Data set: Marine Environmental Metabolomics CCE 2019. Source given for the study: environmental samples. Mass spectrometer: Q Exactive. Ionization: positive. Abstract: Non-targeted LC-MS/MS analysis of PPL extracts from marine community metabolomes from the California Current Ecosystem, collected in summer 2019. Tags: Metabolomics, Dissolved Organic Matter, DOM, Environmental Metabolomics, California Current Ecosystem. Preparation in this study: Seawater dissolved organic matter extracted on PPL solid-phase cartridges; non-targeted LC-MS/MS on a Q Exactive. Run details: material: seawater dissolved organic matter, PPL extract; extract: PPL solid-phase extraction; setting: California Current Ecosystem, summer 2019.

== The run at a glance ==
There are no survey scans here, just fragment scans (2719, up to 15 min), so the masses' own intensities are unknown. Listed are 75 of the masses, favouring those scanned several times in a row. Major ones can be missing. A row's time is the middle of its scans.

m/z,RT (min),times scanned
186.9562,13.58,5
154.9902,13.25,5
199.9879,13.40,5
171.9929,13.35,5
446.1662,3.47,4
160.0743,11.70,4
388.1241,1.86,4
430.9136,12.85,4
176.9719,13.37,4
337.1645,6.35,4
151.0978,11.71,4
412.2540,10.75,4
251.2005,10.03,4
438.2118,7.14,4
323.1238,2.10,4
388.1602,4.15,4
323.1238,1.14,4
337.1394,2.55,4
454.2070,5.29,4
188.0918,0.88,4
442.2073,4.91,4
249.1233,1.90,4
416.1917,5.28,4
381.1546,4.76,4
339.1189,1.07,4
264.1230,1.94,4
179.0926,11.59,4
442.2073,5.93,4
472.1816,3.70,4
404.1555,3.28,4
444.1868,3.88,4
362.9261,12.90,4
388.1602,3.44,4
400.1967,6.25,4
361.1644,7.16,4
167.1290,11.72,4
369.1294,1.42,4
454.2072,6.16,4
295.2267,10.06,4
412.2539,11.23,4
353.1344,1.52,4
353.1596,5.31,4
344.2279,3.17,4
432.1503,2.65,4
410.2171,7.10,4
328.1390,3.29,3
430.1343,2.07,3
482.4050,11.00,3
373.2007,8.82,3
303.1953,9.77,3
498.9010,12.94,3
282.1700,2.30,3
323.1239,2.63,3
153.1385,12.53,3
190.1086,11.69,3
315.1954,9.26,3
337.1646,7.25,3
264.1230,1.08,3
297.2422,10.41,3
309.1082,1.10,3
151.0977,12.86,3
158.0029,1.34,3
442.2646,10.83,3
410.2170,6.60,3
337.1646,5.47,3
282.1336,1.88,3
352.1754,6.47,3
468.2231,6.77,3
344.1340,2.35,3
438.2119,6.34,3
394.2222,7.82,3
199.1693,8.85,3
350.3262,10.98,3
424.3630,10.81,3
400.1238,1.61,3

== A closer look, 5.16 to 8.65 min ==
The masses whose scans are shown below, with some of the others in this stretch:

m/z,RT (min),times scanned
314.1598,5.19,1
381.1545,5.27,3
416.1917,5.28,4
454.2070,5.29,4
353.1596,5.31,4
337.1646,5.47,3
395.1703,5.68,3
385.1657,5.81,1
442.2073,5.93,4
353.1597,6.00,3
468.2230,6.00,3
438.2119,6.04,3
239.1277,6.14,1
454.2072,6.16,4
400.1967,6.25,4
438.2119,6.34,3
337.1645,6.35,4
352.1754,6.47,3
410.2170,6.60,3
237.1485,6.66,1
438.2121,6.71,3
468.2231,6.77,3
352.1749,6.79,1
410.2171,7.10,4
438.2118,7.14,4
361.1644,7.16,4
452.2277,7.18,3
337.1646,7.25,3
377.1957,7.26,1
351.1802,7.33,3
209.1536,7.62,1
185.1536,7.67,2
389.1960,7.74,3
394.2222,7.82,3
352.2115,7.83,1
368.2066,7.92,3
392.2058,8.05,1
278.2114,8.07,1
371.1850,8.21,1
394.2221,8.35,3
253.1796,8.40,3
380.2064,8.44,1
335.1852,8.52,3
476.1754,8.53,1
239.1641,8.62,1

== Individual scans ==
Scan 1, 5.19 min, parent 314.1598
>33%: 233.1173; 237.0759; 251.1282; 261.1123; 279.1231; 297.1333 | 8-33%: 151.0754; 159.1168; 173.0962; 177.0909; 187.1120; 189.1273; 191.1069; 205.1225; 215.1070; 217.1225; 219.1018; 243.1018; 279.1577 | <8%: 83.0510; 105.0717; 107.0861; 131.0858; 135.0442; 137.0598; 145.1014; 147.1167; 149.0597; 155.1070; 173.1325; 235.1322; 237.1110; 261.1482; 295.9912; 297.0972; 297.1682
Likely formula C15H20O6 ([M+NH4]+, ion C15H24NO6+).
Peak assignments:
107.0861 = C8H11+
131.0858 = C10H11+
135.0442 = C8H7O2+
137.0598 = C8H9O2+
147.1167 = C11H15+
149.0597 = C9H9O2+
151.0754 = C9H11O2+
155.1070 = C9H15O2+
173.0962 = C12H13O+
173.1325 = C13H17+
177.0909 = C11H13O2+
187.1120 = C13H15O+
189.1273 = C13H17O+
191.1069 = C12H15O2+
205.1225 = C13H17O2+
215.1070 = C14H15O2+
217.1225 = C14H17O2+
219.1018 = C13H15O3+
233.1173 = C14H17O3+
237.0759 = C12H13O5+
243.1018 = C15H15O3+
251.1282 = C14H19O4+ (CH5NO2 lost)
261.1123 = C15H17O4+ (2 H2O + NH3 lost)
279.1231 = C15H19O5+ (H2O + NH3 lost)

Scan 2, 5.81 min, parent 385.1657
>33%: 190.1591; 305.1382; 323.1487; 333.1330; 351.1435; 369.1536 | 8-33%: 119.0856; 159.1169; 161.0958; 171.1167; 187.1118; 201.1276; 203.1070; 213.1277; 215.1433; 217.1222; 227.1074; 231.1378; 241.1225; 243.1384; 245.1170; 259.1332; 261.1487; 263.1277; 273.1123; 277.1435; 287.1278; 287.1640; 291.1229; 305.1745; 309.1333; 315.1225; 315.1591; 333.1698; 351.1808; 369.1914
Low-mass fragments fit 119.0856 C9H11+.

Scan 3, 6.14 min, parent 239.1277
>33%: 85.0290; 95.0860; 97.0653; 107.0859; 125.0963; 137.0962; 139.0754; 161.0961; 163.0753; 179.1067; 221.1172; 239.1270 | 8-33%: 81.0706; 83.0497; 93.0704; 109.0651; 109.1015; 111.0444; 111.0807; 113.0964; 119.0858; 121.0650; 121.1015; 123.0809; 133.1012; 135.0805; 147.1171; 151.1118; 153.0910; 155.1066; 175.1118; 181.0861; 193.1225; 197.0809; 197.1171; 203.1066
Tentative formulas, best first: C13H19O4+ 0.94. The first would be C13H18O4 as [M+H]+. Under C13H19O4+: assigned ions: 221.1172 C13H17O3+, 203.1066 C13H15O2+, 197.1171 C11H17O3+, 197.0809 C10H13O4+, 193.1225 C12H17O2+, 181.0861 C10H13O3+, 179.1067 C11H15O2+, 175.1118 C12H15O+, 163.0753 C10H11O2+, 161.0961 C11H13O+, 155.1066 C9H15O2+, 153.0910 C9H13O2+, 151.1118 C10H15O+, 147.1171 C11H15+, 139.0754 C8H11O2+, 137.0962 C9H13O+, 135.0805 C9H11O+, 125.0963 C8H13O+, 123.0809 C8H11O+, 121.1015 C9H13+, 121.0650 C8H9O+, 119.0858 C9H11+, 113.0964 C7H13O+, 111.0807 C7H11O+, 111.0444 C6H7O2+, 109.1015 C8H13+, 109.0651 C7H9O+, 107.0859 C8H11+, 97.0653 C6H9O+, 95.0860 C7H11+, 93.0704 C7H9+, 85.0290 C4H5O2+, 83.0497 C5H7O+, 81.0706 C6H9+. Losses from the precursor: H2O to 221.1172, 2 H2O to 203.1066, C2H4O2 to 179.1067, C5H8O4 to 107.0859.

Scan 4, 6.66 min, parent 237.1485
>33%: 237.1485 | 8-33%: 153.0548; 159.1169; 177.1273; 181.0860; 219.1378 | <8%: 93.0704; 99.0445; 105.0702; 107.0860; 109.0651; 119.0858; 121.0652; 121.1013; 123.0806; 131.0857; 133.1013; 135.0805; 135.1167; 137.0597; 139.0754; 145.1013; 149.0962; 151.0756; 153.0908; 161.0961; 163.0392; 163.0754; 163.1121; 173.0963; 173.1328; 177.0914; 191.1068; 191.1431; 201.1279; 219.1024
Likely formula C14H20O3 ([M+H]+, ion C14H21O3+).
Peak assignments:
93.0704 = C7H9+
99.0445 = C5H7O2+
105.0702 = C8H9+
107.0860 = C8H11+
109.0651 = C7H9O+
119.0858 = C9H11+
121.0652 = C8H9O+
121.1013 = C9H13+
123.0806 = C8H11O+
131.0857 = C10H11+
135.0805 = C9H11O+
135.1167 = C10H15+
137.0597 = C8H9O2+
139.0754 = C8H11O2+ (C6H10O lost)
149.0962 = C10H13O+ (C4H8O2 lost)
151.0756 = C9H11O2+ (C5H10O lost)
153.0548 = C8H9O3+ (C6H12 lost)
153.0908 = C9H13O2+ (C5H8O lost)
161.0961 = C11H13O+ (C3H8O2 lost)
163.0754 = C10H11O2+ (C4H10O lost)
163.1121 = C11H15O+ (C3H6O2 lost)
173.0963 = C12H13O+
173.1328 = C13H17+ (CH2O2 + H2O lost)
177.0914 = C11H13O2+ (C3H8O lost)
177.1273 = C12H17O+ (C2H4O2 lost)
181.0860 = C10H13O3+ (C4H8 lost)
191.1068 = C12H15O2+ (C2H6O lost)
191.1431 = C13H19O+ (CH2O2 lost)
201.1279 = C14H17O+ (2 H2O lost)
219.1378 = C14H19O2+ (H2O lost)
237.1485 = precursor

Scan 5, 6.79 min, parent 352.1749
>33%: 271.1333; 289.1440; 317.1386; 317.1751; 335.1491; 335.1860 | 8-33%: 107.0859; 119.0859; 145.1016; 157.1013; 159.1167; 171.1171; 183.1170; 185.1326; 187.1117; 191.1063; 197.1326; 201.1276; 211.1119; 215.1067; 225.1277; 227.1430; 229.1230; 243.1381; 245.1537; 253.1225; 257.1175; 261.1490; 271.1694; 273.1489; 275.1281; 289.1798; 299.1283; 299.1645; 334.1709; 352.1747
Likely formula C18H22O6 ([M+NH4]+, ion C18H26NO6+).
Peak assignments:
107.0859 = C8H11+
119.0859 = C9H11+
171.1171 = C13H15+
183.1170 = C14H15+
185.1326 = C14H17+
187.1117 = C13H15O+
197.1326 = C15H17+
201.1276 = C14H17O+
211.1119 = C15H15O+
215.1067 = C14H15O2+
225.1277 = C16H17O+
227.1430 = C16H19O+
229.1230 = C15H17O2+
243.1381 = C16H19O2+
245.1537 = C16H21O2+
253.1225 = C17H17O2+
257.1175 = C16H17O3+
261.1490 = C16H21O3+ (C2H5NO3 lost)
271.1333 = C17H19O3+
273.1489 = C17H21O3+ (CH5NO3 lost)
275.1281 = C16H19O4+ (C2H7NO2 lost)
289.1440 = C17H21O4+ (CH5NO2 lost)
299.1283 = C18H19O4+ (2 H2O + NH3 lost)
317.1386 = C18H21O5+ (H2O + NH3 lost)
352.1747 = precursor

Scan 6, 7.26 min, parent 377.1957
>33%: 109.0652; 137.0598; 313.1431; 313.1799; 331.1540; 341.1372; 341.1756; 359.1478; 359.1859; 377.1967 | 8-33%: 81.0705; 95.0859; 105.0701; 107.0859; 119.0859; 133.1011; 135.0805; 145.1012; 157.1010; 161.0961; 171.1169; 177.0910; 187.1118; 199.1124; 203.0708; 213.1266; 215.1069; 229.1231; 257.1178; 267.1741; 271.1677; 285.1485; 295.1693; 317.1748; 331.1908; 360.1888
Likely formula C21H28O6 ([M+H]+, ion C21H29O6+).
Peak assignments:
81.0705 = C6H9+
95.0859 = C7H11+
105.0701 = C8H9+
107.0859 = C8H11+
109.0652 = C7H9O+
119.0859 = C9H11+
135.0805 = C9H11O+
137.0598 = C8H9O2+
161.0961 = C11H13O+
171.1169 = C13H15+
177.0910 = C11H13O2+
187.1118 = C13H15O+
199.1124 = C14H15O+
203.0708 = C12H11O3+
215.1069 = C14H15O2+
229.1231 = C15H17O2+
257.1178 = C16H17O3+
331.1908 = C20H27O4+ (CH2O2 lost)
341.1756 = C21H25O4+ (2 H2O lost)
359.1859 = C21H27O5+ (H2O lost)
377.1967 = precursor

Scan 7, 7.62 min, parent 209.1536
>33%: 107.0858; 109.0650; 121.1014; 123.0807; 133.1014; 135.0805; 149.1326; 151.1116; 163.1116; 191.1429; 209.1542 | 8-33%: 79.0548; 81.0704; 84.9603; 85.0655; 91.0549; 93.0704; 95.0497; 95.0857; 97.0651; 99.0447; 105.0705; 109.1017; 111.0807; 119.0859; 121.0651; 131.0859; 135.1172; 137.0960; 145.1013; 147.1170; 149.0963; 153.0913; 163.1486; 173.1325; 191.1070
Likely formula C13H20O2 ([M+H]+, ion C13H21O2+).
Peak assignments:
79.0548 = C6H7+
81.0704 = C6H9+
85.0655 = C5H9O+
91.0549 = C7H7+
93.0704 = C7H9+
95.0497 = C6H7O+
95.0857 = C7H11+
97.0651 = C6H9O+
99.0447 = C5H7O2+
105.0705 = C8H9+
107.0858 = C8H11+
109.0650 = C7H9O+
109.1017 = C8H13+
111.0807 = C7H11O+ (C6H10O lost)
119.0859 = C9H11+ (C4H10O2 lost)
121.0651 = C8H9O+ (C5H12O lost)
121.1014 = C9H13+ (C4H8O2 lost)
123.0807 = C8H11O+ (C5H10O lost)
131.0859 = C10H11+
135.0805 = C9H11O+ (C4H10O lost)
135.1172 = C10H15+ (C3H6O2 lost)
137.0960 = C9H13O+ (C4H8O lost)
147.1170 = C11H15+ (C2H6O2 lost)
149.0963 = C10H13O+ (C3H8O lost)
149.1326 = C11H17+ (C2H4O2 lost)
151.1116 = C10H15O+ (C3H6O lost)
153.0913 = C9H13O2+ (C4H8 lost)
163.1116 = C11H15O+ (C2H6O lost)
163.1486 = C12H19+ (CH2O2 lost)
173.1325 = C13H17+ (2 H2O lost)
191.1429 = C13H19O+ (H2O lost)
209.1542 = precursor
Candidates for C13H20O2 [M+H]+, with the chance of each:
CC(=O)C=CC12OC1(C)CCCC2(C)C (11%)
3,3,5-trimethyl-4-[(E)-3-oxobut-1-enyl]cyclohexan-1-one, CC(=O)C=CC1C(C)CC(=O)CC1(C)C (6%)
none of these (83%)

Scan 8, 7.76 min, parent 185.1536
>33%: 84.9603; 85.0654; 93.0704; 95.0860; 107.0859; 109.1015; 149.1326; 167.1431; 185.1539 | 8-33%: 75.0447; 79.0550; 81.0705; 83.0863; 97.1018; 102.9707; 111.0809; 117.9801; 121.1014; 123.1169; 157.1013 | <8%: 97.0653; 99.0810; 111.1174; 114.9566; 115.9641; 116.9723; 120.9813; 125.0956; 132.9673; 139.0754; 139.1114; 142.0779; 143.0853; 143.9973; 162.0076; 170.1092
Likely formula C11H20O2 ([M+H]+, ion C11H21O2+).
Peak assignments:
75.0447 = C3H7O2+
79.0550 = C6H7+
81.0705 = C6H9+
83.0863 = C6H11+
85.0654 = C5H9O+
93.0704 = C7H9+
95.0860 = C7H11+ (C4H10O2 lost)
97.0653 = C6H9O+ (C5H12O lost)
97.1018 = C7H13+ (C4H8O2 lost)
99.0810 = C6H11O+ (C5H10O lost)
107.0859 = C8H11+
109.1015 = C8H13+ (C3H8O2 lost)
111.0809 = C7H11O+ (C4H10O lost)
121.1014 = C9H13+
123.1169 = C9H15+ (C2H6O2 lost)
149.1326 = C11H17+ (2 H2O lost)
167.1431 = C11H19O+ (H2O lost)
185.1539 = precursor

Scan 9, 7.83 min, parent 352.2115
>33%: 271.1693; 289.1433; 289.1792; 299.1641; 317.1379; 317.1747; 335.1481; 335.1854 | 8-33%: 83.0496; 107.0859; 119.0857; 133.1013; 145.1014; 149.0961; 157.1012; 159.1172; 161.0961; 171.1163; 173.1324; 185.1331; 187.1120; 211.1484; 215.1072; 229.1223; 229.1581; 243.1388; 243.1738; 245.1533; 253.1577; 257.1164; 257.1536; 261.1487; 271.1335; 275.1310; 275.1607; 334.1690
Likely formula C19H26O5 ([M+NH4]+, ion C19H30NO5+).

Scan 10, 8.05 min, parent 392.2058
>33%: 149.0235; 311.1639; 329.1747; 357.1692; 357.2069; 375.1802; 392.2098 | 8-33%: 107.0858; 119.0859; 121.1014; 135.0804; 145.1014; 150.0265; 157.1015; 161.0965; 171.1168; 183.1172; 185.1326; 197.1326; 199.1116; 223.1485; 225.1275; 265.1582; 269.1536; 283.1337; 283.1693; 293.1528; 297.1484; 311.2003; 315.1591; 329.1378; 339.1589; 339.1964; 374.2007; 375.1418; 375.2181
Likely formula C21H26O6 ([M+NH4]+, ion C21H30NO6+).

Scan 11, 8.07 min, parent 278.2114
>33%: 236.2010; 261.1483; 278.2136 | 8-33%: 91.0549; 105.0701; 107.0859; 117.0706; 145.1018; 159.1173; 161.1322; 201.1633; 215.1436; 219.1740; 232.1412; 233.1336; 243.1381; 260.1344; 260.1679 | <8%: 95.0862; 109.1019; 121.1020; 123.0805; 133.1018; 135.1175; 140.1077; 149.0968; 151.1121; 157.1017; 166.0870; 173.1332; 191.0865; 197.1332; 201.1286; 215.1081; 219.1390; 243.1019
Likely formula C17H27NO2 ([M+H]+, ion C17H28NO2+). A better scan would help confirm this.
Peak assignments:
91.0549 = C7H7+
95.0862 = C7H11+
105.0701 = C8H9+
107.0859 = C8H11+
109.1019 = C8H13+
117.0706 = C9H9+
121.1020 = C9H13+
123.0805 = C8H11O+
135.1175 = C10H15+
140.1077 = C8H14NO+
149.0968 = C10H13O+
151.1121 = C10H15O+
161.1322 = C12H17+
166.0870 = C9H12NO2+
173.1332 = C13H17+
197.1332 = C15H17+
201.1286 = C14H17O+
215.1436 = C15H19O+
219.1390 = C14H19O2+ (C3H9N lost)
236.2010 = C15H26NO+ (C2H2O lost)
278.2136 = precursor

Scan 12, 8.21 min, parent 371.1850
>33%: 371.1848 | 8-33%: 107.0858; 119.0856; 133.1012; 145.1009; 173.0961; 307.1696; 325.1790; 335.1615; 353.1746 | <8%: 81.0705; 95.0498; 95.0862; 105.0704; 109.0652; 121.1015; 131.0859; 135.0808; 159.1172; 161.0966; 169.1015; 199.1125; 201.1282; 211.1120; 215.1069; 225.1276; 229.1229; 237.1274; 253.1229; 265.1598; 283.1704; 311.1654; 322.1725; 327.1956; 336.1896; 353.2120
The ion is C22H27O5+.
Peak assignments:
81.0705 = C6H9+
95.0498 = C6H7O+
95.0862 = C7H11+
105.0704 = C8H9+
107.0858 = C8H11+
109.0652 = C7H9O+
119.0856 = C9H11+
121.1015 = C9H13+
131.0859 = C10H11+
135.0808 = C9H11O+
161.0966 = C11H13O+
169.1015 = C13H13+
173.0961 = C12H13O+
199.1125 = C14H15O+
201.1282 = C14H17O+
211.1120 = C15H15O+
215.1069 = C14H15O2+
225.1276 = C16H17O+
229.1229 = C15H17O2+
237.1274 = C17H17O+
253.1229 = C17H17O2+
265.1598 = C19H21O+
283.1704 = C19H23O2+ (C3H4O3 lost)
307.1696 = C21H23O2+ (CH2O2 + H2O lost)
311.1654 = C20H23O3+ (C2H4O2 lost)
371.1848 = precursor

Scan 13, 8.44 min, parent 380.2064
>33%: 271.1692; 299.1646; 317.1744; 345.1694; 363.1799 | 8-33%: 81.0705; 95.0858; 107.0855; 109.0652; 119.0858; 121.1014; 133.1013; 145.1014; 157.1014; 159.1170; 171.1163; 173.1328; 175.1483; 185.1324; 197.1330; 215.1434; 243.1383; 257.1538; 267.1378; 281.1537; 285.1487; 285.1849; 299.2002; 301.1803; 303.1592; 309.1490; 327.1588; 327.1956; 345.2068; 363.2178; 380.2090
Likely formula C20H26O6 ([M+NH4]+, ion C20H30NO6+).

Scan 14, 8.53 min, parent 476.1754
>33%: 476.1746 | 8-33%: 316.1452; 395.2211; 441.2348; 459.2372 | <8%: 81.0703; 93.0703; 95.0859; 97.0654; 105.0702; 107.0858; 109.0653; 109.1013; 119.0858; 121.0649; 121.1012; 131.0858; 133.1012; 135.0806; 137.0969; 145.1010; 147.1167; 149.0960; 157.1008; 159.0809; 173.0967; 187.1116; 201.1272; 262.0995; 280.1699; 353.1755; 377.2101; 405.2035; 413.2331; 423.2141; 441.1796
Low-mass fragments fit 137.0969 C9H13O+, 135.0806 C9H11O+, 131.0858 C10H11+, 121.1012 C9H13+, 121.0649 C8H9O+, 119.0858 C9H11+, 109.1013 C8H13+, 109.0653 C7H9O+, 107.0858 C8H11+, 105.0702 C8H9+, 97.0654 C6H9O+, 95.0859 C7H11+, 93.0703 C7H9+, 81.0703 C6H9+.

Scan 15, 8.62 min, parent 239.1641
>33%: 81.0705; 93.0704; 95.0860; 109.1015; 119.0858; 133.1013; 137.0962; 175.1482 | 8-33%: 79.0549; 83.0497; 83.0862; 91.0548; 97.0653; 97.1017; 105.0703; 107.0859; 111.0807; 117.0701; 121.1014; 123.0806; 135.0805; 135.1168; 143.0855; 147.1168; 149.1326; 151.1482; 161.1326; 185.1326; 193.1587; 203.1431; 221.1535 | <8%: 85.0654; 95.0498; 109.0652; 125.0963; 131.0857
The ion is C14H23O3+.
Peak assignments:
79.0549 = C6H7+
81.0705 = C6H9+
83.0497 = C5H7O+
83.0862 = C6H11+
85.0654 = C5H9O+
91.0548 = C7H7+
93.0704 = C7H9+
95.0498 = C6H7O+
95.0860 = C7H11+
97.0653 = C6H9O+
97.1017 = C7H13+
105.0703 = C8H9+
107.0859 = C8H11+
109.0652 = C7H9O+
109.1015 = C8H13+
111.0807 = C7H11O+
117.0701 = C9H9+
119.0858 = C9H11+
121.1014 = C9H13+
123.0806 = C8H11O+
125.0963 = C8H13O+
131.0857 = C10H11+
135.0805 = C9H11O+
135.1168 = C10H15+
137.0962 = C9H13O+
143.0855 = C11H11+
147.1168 = C11H15+ (C3H8O3 lost)
149.1326 = C11H17+ (C3H6O3 lost)
151.1482 = C11H19+ (C3H4O3 lost)
161.1326 = C12H17+ (C2H6O3 lost)
175.1482 = C13H19+ (CH2O2 + H2O lost)
185.1326 = C14H17+ (3 H2O lost)
193.1587 = C13H21O+ (CH2O2 lost)
203.1431 = C14H19O+ (2 H2O lost)
221.1535 = C14H21O2+ (H2O lost)

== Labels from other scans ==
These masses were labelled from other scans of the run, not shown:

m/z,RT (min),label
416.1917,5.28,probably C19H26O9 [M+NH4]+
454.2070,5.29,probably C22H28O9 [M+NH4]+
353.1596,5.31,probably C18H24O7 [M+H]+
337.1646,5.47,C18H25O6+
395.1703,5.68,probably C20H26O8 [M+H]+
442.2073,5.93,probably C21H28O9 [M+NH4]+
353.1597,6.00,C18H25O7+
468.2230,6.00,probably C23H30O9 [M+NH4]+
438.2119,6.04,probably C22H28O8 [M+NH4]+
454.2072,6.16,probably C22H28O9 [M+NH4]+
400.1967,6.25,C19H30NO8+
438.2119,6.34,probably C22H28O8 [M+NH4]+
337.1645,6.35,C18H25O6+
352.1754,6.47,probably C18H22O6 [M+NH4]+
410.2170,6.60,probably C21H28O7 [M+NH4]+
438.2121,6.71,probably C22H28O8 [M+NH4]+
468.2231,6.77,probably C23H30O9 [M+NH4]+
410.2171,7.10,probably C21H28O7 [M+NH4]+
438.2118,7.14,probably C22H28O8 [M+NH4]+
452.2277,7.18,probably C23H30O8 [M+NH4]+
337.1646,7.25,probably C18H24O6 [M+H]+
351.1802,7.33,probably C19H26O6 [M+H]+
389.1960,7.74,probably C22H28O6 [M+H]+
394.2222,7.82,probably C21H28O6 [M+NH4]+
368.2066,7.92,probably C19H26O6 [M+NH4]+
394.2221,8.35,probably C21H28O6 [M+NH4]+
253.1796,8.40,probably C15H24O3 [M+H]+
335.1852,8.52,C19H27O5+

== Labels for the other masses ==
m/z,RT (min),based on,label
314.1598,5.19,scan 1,probably C15H20O6 [M+NH4]+
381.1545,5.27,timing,probably [M+H-H2O]+ of the molecule that gives 416.1917 (C19H26O9)
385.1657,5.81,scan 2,unknown
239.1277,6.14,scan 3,unknown
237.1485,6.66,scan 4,probably C14H20O3 [M+H]+
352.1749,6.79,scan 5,probably C18H22O6 [M+NH4]+
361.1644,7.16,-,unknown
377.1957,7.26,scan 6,probably C21H28O6 [M+H]+
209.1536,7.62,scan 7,probably C13H20O2 [M+H]+
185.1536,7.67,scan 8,probably C11H20O2 [M+H]+
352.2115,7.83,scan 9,probably C19H26O5 [M+NH4]+
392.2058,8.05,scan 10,probably C21H26O6 [M+NH4]+
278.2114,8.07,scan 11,probably C17H27NO2 [M+H]+
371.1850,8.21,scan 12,C22H27O5+
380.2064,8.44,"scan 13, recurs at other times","probably C20H26O6 [M+NH4]+ (perhaps background, or a peak's tail)"
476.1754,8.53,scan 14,unknown
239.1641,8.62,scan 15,C14H23O3+

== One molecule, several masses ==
- At 5.28 min, 2 masses probably come from one molecule, C19H26O9: 416.1917 [M+NH4]+ and 381.1545 [M+H-H2O]+.